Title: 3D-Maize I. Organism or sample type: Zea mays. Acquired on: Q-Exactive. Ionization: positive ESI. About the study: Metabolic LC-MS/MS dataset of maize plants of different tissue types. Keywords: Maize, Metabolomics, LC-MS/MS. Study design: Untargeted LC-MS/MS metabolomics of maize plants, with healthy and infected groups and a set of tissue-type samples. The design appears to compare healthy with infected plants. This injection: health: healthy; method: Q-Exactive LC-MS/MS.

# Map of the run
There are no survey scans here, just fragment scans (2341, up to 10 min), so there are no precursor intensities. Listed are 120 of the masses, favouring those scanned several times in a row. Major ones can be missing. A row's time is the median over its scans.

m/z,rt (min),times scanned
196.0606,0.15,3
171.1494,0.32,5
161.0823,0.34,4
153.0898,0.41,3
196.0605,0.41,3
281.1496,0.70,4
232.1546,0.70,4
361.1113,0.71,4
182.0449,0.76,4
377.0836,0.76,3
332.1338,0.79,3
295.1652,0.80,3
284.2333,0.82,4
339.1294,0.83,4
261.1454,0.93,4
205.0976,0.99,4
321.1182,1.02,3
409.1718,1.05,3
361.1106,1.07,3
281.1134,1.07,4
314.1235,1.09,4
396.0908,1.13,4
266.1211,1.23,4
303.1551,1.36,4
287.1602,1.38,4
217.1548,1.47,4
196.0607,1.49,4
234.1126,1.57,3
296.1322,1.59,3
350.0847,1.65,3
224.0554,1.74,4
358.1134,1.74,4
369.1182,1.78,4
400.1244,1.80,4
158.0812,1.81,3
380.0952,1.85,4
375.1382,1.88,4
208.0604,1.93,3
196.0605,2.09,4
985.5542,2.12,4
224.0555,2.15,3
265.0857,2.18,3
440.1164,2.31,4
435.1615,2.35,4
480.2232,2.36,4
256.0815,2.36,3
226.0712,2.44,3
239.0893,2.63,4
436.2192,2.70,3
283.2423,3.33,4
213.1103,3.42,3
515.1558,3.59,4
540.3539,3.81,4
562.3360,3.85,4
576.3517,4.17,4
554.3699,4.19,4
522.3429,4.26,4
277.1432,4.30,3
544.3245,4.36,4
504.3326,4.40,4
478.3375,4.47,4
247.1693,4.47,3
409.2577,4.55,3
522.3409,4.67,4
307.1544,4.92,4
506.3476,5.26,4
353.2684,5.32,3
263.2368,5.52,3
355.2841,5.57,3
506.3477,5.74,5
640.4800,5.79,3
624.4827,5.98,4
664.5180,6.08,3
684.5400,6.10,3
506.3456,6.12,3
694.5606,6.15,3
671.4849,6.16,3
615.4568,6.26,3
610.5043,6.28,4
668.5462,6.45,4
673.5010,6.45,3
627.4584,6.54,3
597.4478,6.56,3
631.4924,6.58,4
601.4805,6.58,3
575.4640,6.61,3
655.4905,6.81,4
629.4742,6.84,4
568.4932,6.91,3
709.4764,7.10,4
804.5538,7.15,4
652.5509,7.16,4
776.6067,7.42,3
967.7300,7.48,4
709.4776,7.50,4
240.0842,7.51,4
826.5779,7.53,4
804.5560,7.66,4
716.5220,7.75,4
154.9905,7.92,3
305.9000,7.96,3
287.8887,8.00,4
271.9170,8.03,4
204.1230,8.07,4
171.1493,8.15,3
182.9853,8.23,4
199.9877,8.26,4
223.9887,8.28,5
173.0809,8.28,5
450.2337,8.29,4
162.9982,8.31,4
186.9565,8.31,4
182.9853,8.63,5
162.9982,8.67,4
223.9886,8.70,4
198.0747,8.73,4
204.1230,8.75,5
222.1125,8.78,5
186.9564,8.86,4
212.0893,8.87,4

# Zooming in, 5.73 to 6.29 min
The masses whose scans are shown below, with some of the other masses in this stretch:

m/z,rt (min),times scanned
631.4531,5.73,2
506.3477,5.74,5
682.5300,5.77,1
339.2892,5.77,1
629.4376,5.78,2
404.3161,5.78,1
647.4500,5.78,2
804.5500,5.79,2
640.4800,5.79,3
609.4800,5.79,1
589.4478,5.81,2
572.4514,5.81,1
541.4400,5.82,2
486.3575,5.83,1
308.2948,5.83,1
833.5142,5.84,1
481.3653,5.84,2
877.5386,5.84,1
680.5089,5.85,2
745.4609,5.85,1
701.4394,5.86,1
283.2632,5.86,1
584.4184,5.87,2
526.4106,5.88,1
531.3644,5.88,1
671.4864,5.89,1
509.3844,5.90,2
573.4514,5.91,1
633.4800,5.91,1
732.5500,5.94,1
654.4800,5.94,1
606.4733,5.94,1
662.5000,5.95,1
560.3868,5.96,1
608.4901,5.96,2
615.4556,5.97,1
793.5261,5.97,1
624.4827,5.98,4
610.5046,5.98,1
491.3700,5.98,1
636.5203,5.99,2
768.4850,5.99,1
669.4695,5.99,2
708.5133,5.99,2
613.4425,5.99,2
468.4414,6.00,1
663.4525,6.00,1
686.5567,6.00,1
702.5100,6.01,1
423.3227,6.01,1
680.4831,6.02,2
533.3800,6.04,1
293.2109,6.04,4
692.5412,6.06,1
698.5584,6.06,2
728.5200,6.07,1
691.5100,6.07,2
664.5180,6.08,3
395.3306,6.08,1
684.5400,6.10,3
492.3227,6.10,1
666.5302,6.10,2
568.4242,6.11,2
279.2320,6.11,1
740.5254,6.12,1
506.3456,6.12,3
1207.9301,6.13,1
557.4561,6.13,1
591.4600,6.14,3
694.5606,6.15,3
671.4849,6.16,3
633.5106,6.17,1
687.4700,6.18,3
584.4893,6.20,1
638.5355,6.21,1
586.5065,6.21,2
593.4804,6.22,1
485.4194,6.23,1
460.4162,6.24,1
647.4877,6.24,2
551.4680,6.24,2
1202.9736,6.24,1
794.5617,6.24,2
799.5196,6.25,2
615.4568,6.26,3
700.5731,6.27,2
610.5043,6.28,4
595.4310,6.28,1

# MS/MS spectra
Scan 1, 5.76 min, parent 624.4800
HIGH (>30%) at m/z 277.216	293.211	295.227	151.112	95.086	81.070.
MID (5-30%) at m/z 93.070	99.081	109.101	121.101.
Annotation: By mass alone: 109.101 C8H13+, 99.081 C6H11O+, 95.086 C7H11+, 93.070 C7H9+, 81.070 C6H9+.

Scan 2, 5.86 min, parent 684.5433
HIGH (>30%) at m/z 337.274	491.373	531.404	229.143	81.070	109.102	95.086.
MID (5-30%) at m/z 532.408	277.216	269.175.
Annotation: By mass alone: 109.102 C8H13+, 95.086 C7H11+, 81.070 C6H9+.

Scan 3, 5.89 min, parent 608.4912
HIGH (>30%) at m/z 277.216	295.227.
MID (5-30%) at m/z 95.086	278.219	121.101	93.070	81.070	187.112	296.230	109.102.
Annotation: Tentative composition C36H66NO6+.
Peaks:
- 81.070 C6H9+
- 93.070 C7H9+
- 95.086 C7H11+
- 109.102 C8H13+
- 187.112 C13H15O+
- 277.216 C18H29O2+
- 295.227 C18H31O3+

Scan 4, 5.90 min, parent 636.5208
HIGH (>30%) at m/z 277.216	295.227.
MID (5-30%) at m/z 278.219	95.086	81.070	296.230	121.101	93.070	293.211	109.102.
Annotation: Formula candidates: C38H70NO6+ 0.79. Assuming C38H70NO6+: fragment formulas: 295.227 C18H31O3+, 293.211 C18H29O3+, 277.216 C18H29O2+, 109.102 C8H13+, 95.086 C7H11+, 93.070 C7H9+, 81.070 C6H9+.

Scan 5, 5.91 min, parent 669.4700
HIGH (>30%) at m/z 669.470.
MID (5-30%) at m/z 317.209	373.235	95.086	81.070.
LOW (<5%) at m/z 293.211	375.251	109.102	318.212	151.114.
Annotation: By mass alone: 109.102 C8H13+, 95.086 C7H11+, 81.070 C6H9+.

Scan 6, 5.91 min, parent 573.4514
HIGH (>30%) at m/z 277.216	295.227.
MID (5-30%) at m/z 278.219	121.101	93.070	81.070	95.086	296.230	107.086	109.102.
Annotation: Tentative composition C36H61O5+.
Peaks:
- 81.070 C6H9+
- 93.070 C7H9+
- 95.086 C7H11+
- 107.086 C8H11+
- 109.102 C8H13+
- 277.216 C18H29O2+
- 295.227 C18H31O3+

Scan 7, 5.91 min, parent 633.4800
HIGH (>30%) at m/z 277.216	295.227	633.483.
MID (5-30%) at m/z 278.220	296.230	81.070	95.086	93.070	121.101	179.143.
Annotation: By mass alone: 95.086 C7H11+, 93.070 C7H9+, 81.070 C6H9+.

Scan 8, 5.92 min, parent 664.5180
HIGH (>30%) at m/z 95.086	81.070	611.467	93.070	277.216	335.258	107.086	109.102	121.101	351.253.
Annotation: By mass alone: 109.102 C8H13+, 107.086 C8H11+, 95.086 C7H11+, 93.070 C7H9+, 81.070 C6H9+. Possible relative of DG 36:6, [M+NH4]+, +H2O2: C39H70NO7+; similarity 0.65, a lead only.

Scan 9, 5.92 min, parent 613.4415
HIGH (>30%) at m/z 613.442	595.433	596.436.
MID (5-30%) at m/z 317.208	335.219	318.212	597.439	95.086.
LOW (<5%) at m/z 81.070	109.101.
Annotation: Tentative composition C36H62NaO6+. A better scan would help confirm this.
Peaks:
- 81.070 C6H9+
- 95.086 C7H11+
- 109.101 C8H13+
- 317.208 C18H30NaO3+
- 335.219 C18H32NaO4+
- 595.433 C36H60NaO5+ loss of H2O
- 613.442 C36H62NaO6+ precursor

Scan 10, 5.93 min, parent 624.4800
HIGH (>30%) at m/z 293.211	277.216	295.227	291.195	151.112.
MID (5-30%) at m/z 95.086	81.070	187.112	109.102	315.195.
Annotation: By mass alone: 109.102 C8H13+, 95.086 C7H11+, 81.070 C6H9+.

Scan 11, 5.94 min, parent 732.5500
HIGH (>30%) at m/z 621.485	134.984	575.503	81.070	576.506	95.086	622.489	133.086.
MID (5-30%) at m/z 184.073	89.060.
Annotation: C40H79NO8P+; most likely C40H78NO8P as [M+H]+. No structure assigned.
Ranked candidates for C40H75O8P [M+NH4]+:
- CCCCCC=CCC=CCCCCCCCC(=O)OC(COC(=O)CCCCCCCCCCCCCCC)COP(=O)(O)OCCC (10%)
- CCCCCC=CCC=CCCCCCCCCCC(=O)OC(COC(=O)CCCCCCCCCCCCCCC)COP(=O)(O)OC (4%)
- CCCCCCCCC=CCCCCCCCC(=O)OCC(COP(=O)(O)OC)OC(=O)CCCCCCCC=CCCCCCCCC (4%)
- other (82%)
Peaks:
- 81.070 C6H9+
- 95.086 C7H11+
- 134.984 C3H4O4P+
- 184.073 C5H15NO4P+
- 575.503 C37H67O4+
- 621.485 C34H70O7P+

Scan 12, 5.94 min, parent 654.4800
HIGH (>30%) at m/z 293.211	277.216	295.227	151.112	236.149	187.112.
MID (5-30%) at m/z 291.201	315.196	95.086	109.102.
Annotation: By mass alone: 151.112 C10H15O+, 109.102 C8H13+, 95.086 C7H11+.

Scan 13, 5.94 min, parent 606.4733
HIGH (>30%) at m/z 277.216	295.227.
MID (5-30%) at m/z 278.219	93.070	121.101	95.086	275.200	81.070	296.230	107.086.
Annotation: Tentative composition C36H64NO6+.
Peaks:
- 81.070 C6H9+
- 93.070 C7H9+
- 95.086 C7H11+
- 107.086 C8H11+
- 275.200 C18H27O2+
- 277.216 C18H29O2+
- 295.227 C18H31O3+

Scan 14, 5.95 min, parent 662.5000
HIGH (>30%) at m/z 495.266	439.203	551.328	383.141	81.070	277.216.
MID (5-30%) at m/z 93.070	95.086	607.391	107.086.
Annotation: Tentative composition C39H68NO7+. A better scan would help confirm this.
Peaks:
- 81.070 C6H9+
- 93.070 C7H9+
- 95.086 C7H11+
- 107.086 C8H11+
- 277.216 C18H29O2+

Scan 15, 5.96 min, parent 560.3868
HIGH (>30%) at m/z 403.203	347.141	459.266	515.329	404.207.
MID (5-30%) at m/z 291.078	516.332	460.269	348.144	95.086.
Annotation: Precursor loses C2H7N to 515.329. By mass alone: 95.086 C7H11+. Formula candidates: C33H55NO4P+ 0.17.

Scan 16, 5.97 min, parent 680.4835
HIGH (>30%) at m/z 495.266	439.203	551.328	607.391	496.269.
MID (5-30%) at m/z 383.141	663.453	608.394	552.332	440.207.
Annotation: Likely Tris(2,4-di-tert-butylphenyl)phosphate, CC(C)(C)c1ccc(OP(=O)(Oc2ccc(C(C)(C)C)cc2C(C)(C)C)Oc2ccc(C(C)(C)C)cc2C(C)(C)C)c(C(C)(C)C)c1 (C42H63O4P, [M+NH4]+).
Ranked candidates for C42H63O4P [M+NH4]+:
- Tris(2,4-di-tert-butylphenyl)phosphate, CC(C)(C)c1ccc(OP(=O)(Oc2ccc(C(C)(C)C)cc2C(C)(C)C)Oc2ccc(C(C)(C)C)cc2C(C)(C)C)c(C(C)(C)C)c1 (83%)
- other (17%)
Peaks:
- 383.141 C22H24O4P+
- 439.203 C26H32O4P+
- 495.266 C30H40O4P+
- 551.328 C34H48O4P+
- 607.391 C38H56O4P+ loss of C4H11N
- 663.453 C42H64O4P+ loss of NH3

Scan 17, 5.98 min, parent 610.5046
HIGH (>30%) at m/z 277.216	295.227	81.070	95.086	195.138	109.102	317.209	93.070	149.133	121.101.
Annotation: C36H68NO6+; most likely C36H64O6 as [M+NH4]+. No structure assigned. A better scan would help confirm this.
Peaks:
- 81.070 C6H9+
- 93.070 C7H9+
- 95.086 C7H11+
- 109.102 C8H13+
- 149.133 C11H17+
- 195.138 C12H19O2+
- 277.216 C18H29O2+
- 295.227 C18H31O3+

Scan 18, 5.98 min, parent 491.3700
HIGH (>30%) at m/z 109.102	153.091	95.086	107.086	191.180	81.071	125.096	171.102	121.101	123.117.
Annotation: Composition C30H51O5+; not identified further.
Peaks:
- 81.071 C6H9+
- 95.086 C7H11+
- 107.086 C8H11+
- 109.102 C8H13+
- 125.096 C8H13O+
- 153.091 C9H13O2+
- 171.102 C9H15O3+
- 191.180 C14H23+

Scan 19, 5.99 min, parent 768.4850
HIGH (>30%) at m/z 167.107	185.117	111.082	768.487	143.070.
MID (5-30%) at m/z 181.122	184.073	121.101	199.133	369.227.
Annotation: Likely Monactin, CCC1CC2CCC(O2)C(C)C(=O)OC(C)CC2CCC(O2)C(C)C(=O)OC(C)CC2CCC(O2)C(C)C(=O)OC(C)CC2CCC(O2)C(C)C(=O)O1 (C41H66O12, [M+NH4]+). Likely class: Macrolides and analogues.
Ranked candidates for C41H66O12 [M+NH4]+:
- Monactin, CCC1CC2CCC(O2)C(C)C(=O)OC(C)CC2CCC(O2)C(C)C(=O)OC(C)CC2CCC(O2)C(C)C(=O)OC(C)CC2CCC(O2)C(C)C(=O)O1 (89%)
- other (11%)
Peaks:
- 143.070 C7H11O3+
- 167.107 C10H15O2+
- 181.122 C11H17O2+
- 185.117 C10H17O3+
- 199.133 C11H19O3+
- 369.227 C20H33O6+
- 768.487 C41H70NO12+ precursor

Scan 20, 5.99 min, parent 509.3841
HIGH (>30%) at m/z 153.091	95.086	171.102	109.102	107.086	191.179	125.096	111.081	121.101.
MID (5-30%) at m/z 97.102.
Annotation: Composition C30H53O6+; not identified further.
Peaks:
- 95.086 C7H11+
- 97.102 C7H13+
- 107.086 C8H11+
- 109.102 C8H13+
- 111.081 C7H11O+
- 125.096 C8H13O+
- 153.091 C9H13O2+
- 171.102 C9H15O3+
- 191.179 C14H23+

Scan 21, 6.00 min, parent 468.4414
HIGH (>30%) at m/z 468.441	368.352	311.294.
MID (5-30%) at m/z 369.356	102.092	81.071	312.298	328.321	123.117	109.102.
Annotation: [M+H]+ of C29H57NO3; a weak lead is CCCCCCCCCCCCCCCCCC(=O)OCCN1C(C)(C)CC(O)CC1(C)C or something close to it. Likely class: Fatty Acyls.
Peaks:
- 81.071 C6H9+
- 102.092 C5H12NO+
- 109.102 C8H13+
- 311.294 C20H39O2+
- 328.321 C20H42NO2+
- 368.352 C23H46NO2+
- 468.441 C29H58NO3+ precursor

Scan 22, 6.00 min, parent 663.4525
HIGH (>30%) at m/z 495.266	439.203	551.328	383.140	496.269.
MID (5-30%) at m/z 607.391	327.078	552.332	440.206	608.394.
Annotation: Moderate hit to Tris(2,4-di-tert-butylphenyl)phosphate, CC(C)(C)c1ccc(OP(=O)(Oc2ccc(C(C)(C)C)cc2C(C)(C)C)Oc2ccc(C(C)(C)C)cc2C(C)(C)C)c(C(C)(C)C)c1; C42H63O4P as [M+H]+. The formula is firmer than the structure.
Peaks:
- 327.078 C18H16O4P+
- 383.140 C22H24O4P+
- 439.203 C26H32O4P+
- 495.266 C30H40O4P+
- 551.328 C34H48O4P+
- 607.391 C38H56O4P+ loss of C4H8

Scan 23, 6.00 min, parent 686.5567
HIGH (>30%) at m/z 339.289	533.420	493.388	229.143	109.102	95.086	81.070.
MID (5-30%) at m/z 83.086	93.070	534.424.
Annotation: Tentative composition C39H76NO8+.
Peaks:
- 81.070 C6H9+
- 83.086 C6H11+
- 93.070 C7H9+
- 95.086 C7H11+
- 109.102 C8H13+
- 229.143 C12H21O4+
- 339.289 C21H39O3+

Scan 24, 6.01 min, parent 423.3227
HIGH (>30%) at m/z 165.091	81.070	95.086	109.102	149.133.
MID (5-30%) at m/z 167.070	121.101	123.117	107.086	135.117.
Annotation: By mass alone: 149.133 C11H17+, 135.117 C10H15+, 109.102 C8H13+, 107.086 C8H11+, 95.086 C7H11+, 81.070 C6H9+. Formula candidates: C24H43N2O4+ 0.36.

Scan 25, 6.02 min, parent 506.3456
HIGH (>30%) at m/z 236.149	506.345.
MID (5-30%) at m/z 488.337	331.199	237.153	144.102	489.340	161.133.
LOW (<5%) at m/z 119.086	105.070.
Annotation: Fragments are those of a lyso-DGTS or lyso-DGTA betaine lipid. Mass fits LDGTS 19:5, C29H47NO6, as [M+H]+. The chain is known only by its carbons and double bonds.
Peaks:
- 119.086 C9H11+
- 144.102 C7H14NO2+
- 161.133 C12H17+
- 236.149 C10H22NO5+
- 488.337 C29H46NO5+ loss of H2O
- 506.345 C29H48NO6+ precursor

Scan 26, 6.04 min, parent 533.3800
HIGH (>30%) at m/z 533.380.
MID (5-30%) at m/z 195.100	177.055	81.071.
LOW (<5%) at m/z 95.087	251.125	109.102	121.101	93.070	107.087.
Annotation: Tentative composition C30H54NaO6+.
Peaks:
- 81.071 C6H9+
- 93.070 C7H9+
- 109.102 C8H13+
- 177.055 C10H9O3+
- 195.100 C9H16NaO3+
- 251.125 C12H20NaO4+
- 533.380 C30H54NaO6+ precursor

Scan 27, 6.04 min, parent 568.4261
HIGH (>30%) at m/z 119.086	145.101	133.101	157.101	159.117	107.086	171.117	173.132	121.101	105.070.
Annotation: By mass alone: 173.132 C13H17+, 171.117 C13H15+, 159.117 C12H15+, 157.101 C12H13+, 145.101 C11H13+, 133.101 C10H13+, 119.086 C9H11+, 107.086 C8H11+, 105.070 C8H9+. Formula candidates: C38H54N3O+ 0.36.

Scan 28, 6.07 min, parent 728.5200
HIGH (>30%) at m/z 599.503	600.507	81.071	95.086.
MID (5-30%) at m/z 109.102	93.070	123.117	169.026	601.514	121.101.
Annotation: [M+NH4]+ of C40H71O8P; probably CCCCCC=CCC=CCCCCCCCC(=O)OCC(COP(=O)(O)OC)OC(=O)CCCCCCCC=CCC=CCCCCC or a near isomer.
Peaks:
- 81.071 C6H9+
- 93.070 C7H9+
- 95.086 C7H11+
- 109.102 C8H13+
- 169.026 C4H10O5P+
- 599.503 C39H67O4+

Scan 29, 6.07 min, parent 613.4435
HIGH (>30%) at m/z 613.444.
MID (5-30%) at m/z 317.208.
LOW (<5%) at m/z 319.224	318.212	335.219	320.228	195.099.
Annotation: C36H62NaO6+; most likely C36H62O6 as [M+Na]+. No structure assigned.
Peaks:
- 317.208 C18H30NaO3+
- 319.224 C18H32NaO3+
- 335.219 C18H32NaO4+
- 613.444 C36H62NaO6+ precursor

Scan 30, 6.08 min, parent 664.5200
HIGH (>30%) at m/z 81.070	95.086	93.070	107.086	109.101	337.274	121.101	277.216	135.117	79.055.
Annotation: By mass alone: 135.117 C10H15+, 109.101 C8H13+, 107.086 C8H11+, 95.086 C7H11+, 93.070 C7H9+, 81.070 C6H9+, 79.055 C6H7+.

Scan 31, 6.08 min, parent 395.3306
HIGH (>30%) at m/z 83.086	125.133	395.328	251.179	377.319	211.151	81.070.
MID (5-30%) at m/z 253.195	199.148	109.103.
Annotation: Composition C28H43O+; not identified further. Likely class: Steroids and steroid derivatives.
Ranked candidates for C28H42O [M+H]+:
- CC(C)C(C)C=CC(C)C1CC=C2C3=C(CCC21C)C1(C)CCC(O)CC1=CC3 (20%)
- other (80%)
Peaks:
- 81.070 C6H9+
- 83.086 C6H11+
- 125.133 C9H17+
- 199.148 C15H19+
- 251.179 C19H23+
- 253.195 C19H25+
- 395.328 C28H43O+ precursor

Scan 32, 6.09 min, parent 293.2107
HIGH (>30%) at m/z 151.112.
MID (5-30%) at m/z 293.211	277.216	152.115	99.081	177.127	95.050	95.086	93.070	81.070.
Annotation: Composition C18H29O3+; not identified further.
Peaks:
- 81.070 C6H9+
- 93.070 C7H9+
- 95.050 C6H7O+
- 95.086 C7H11+
- 99.081 C6H11O+
- 151.112 C10H15O+
- 177.127 C12H17O+
- 293.211 C18H29O3+ precursor

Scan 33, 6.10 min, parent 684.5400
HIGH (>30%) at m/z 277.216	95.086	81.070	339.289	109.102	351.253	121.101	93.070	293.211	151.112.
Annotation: Tentative composition C39H74NO8+.
Peaks:
- 81.070 C6H9+
- 93.070 C7H9+
- 95.086 C7H11+
- 109.102 C8H13+
- 151.112 C10H15O+
- 277.216 C18H29O2+
- 293.211 C18H29O3+
- 339.289 C21H39O3+
- 351.253 C21H35O4+

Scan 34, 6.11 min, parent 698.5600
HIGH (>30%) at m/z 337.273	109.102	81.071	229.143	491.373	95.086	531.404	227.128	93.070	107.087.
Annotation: Tentative composition C40H76NO8+.
Peaks:
- 81.071 C6H9+
- 93.070 C7H9+
- 95.086 C7H11+
- 109.102 C8H13+
- 227.128 C12H19O4+
- 229.143 C12H21O4+
- 337.273 C21H37O3+

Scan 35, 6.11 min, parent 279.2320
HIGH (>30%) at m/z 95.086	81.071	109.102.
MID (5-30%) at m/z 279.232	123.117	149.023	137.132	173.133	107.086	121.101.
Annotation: Lipid FA 18:3 (C18H30O2, [M+H]+), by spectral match.
Peaks:
- 81.071 C6H9+
- 95.086 C7H11+
- 107.086 C8H11+
- 109.102 C8H13+
- 137.132 C10H17+
- 279.232 C18H31O2+ precursor

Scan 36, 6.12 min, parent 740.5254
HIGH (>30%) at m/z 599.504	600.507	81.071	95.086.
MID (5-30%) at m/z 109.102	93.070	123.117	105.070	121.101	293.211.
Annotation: Composition C41H75NO8P+; not identified further. Likely class: Glycerophospholipids.
Peaks:
- 81.071 C6H9+
- 93.070 C7H9+
- 95.086 C7H11+
- 105.070 C8H9+
- 109.102 C8H13+
- 293.211 C18H29O3+
- 599.504 C39H67O4+

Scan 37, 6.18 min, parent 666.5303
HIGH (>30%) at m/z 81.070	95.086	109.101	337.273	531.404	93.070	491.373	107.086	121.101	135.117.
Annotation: Tentative composition C39H72NO7+. This ion alone may not settle the call.
Peaks:
- 81.070 C6H9+
- 93.070 C7H9+
- 95.086 C7H11+
- 107.086 C8H11+
- 109.101 C8H13+
- 135.117 C10H15+
- 337.273 C21H37O3+
- 491.373 C30H51O5+

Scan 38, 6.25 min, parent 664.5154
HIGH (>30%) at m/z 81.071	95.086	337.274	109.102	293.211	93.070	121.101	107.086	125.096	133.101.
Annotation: Tentative composition C39H70NO7+.
Peaks:
- 81.071 C6H9+
- 93.070 C7H9+
- 95.086 C7H11+
- 107.086 C8H11+
- 109.102 C8H13+
- 125.096 C8H13O+
- 133.101 C10H13+
- 293.211 C18H29O3+
- 337.274 C21H37O3+

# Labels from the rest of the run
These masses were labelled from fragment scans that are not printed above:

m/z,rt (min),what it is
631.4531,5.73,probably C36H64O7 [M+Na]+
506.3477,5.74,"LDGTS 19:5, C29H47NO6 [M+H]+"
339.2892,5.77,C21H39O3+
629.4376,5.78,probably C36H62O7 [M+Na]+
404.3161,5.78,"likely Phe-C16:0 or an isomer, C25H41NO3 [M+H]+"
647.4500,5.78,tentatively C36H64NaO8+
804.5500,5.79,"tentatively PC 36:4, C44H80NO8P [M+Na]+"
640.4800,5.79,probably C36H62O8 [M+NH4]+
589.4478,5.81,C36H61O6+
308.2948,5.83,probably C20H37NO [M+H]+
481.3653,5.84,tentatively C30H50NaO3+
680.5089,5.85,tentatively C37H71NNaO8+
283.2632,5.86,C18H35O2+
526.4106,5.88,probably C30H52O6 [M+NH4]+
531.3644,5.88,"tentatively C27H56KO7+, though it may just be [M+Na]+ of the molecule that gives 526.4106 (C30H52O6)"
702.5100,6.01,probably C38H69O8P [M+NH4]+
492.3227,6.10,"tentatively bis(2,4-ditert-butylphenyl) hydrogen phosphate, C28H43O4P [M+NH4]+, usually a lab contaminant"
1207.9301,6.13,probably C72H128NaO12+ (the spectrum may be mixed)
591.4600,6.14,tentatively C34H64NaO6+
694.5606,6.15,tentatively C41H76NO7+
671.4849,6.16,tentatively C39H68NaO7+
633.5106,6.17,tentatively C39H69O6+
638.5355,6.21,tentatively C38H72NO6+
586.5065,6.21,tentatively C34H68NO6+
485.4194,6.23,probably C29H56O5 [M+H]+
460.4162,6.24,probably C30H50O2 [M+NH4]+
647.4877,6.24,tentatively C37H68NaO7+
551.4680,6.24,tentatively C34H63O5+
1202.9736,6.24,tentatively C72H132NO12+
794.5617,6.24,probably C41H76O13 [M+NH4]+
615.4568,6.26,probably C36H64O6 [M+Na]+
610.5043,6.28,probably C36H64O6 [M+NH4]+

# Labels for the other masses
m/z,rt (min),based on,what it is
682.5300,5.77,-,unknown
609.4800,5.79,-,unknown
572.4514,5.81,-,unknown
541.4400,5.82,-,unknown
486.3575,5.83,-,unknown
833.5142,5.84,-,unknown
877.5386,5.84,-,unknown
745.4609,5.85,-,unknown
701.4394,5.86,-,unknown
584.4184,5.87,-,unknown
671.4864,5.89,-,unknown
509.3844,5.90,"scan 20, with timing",probably [M+H]+ of the molecule that gives 526.4106 (C30H52O6)
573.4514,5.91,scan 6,tentatively C36H61O5+
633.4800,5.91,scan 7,unknown
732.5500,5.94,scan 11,probably C40H78NO8P [M+H]+
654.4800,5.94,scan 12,unknown
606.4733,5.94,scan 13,tentatively C36H64NO6+
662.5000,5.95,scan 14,tentatively C39H68NO7+
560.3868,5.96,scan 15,unknown
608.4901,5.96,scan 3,tentatively C36H66NO6+
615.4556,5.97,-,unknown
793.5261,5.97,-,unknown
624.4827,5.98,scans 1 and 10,unknown
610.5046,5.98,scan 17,probably C36H64O6 [M+NH4]+
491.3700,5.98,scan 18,C30H51O5+
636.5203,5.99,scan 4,unknown
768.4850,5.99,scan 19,"likely Monactin, C41H66O12 [M+NH4]+"
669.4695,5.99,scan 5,unknown
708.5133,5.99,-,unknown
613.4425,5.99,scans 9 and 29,probably C36H62O6 [M+Na]+
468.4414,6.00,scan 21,"tentatively CCCCCCCCCCCCCCCCCC(=O)OCCN1C(C)(C)CC(O)CC1(C)C or an isomer, C29H57NO3 [M+H]+, usually a lab contaminant"
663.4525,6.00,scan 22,"tentatively Tris(2,4-di-tert-butylphenyl)phosphate or an isomer, C42H63O4P [M+H]+, usually a lab contaminant"
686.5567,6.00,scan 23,tentatively C39H76NO8+
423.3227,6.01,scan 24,unknown
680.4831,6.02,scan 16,"likely Tris(2,4-di-tert-butylphenyl)phosphate, C42H63O4P [M+NH4]+, usually a lab contaminant"
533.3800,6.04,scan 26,tentatively C30H54NaO6+
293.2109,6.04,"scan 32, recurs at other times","C18H29O3+ (perhaps background, or a peak's tail)"
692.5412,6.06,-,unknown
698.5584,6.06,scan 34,tentatively C40H76NO8+
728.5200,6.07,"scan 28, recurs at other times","likely CCCCCC=CCC=CCCCCCCCC(=O)OCC(COP(=O)(O)OC)OC(=O)CCCCCCCC=CCC=CCCCCC or an isomer, C40H71O8P [M+NH4]+ (perhaps background, or a peak's tail)"
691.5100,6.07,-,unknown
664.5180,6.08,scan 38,tentatively C39H70NO7+
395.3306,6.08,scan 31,C28H43O+
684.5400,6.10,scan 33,tentatively C39H74NO8+
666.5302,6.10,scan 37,tentatively C39H72NO7+
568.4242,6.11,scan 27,unknown
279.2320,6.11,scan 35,"putatively FA 18:3, C18H30O2 [M+H]+"
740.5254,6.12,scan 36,C41H75NO8P+
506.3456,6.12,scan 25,"LDGTS 19:5, C29H47NO6 [M+H]+"
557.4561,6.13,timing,probably [2M+H]+ of the molecule that gives 279.2320 (putatively FA 18:3)
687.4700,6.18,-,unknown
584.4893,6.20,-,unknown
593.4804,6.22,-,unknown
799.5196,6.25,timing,probably [M+Na]+ of the molecule that gives 794.5617 (C41H76O13)
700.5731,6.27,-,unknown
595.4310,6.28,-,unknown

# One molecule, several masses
- At 5.88 min, 2 masses probably come from one molecule, C30H52O6: 526.4106 [M+NH4]+ and 509.3844 [M+H]+.
- At 6.11 min, 2 masses probably come from one molecule, putatively FA 18:3 (C18H30O2): 279.2320 [M+H]+ and 557.4561 [2M+H]+.
- At 6.24 min, 2 masses probably come from one molecule, C41H76O13: 794.5617 [M+NH4]+ and 799.5196 [M+Na]+.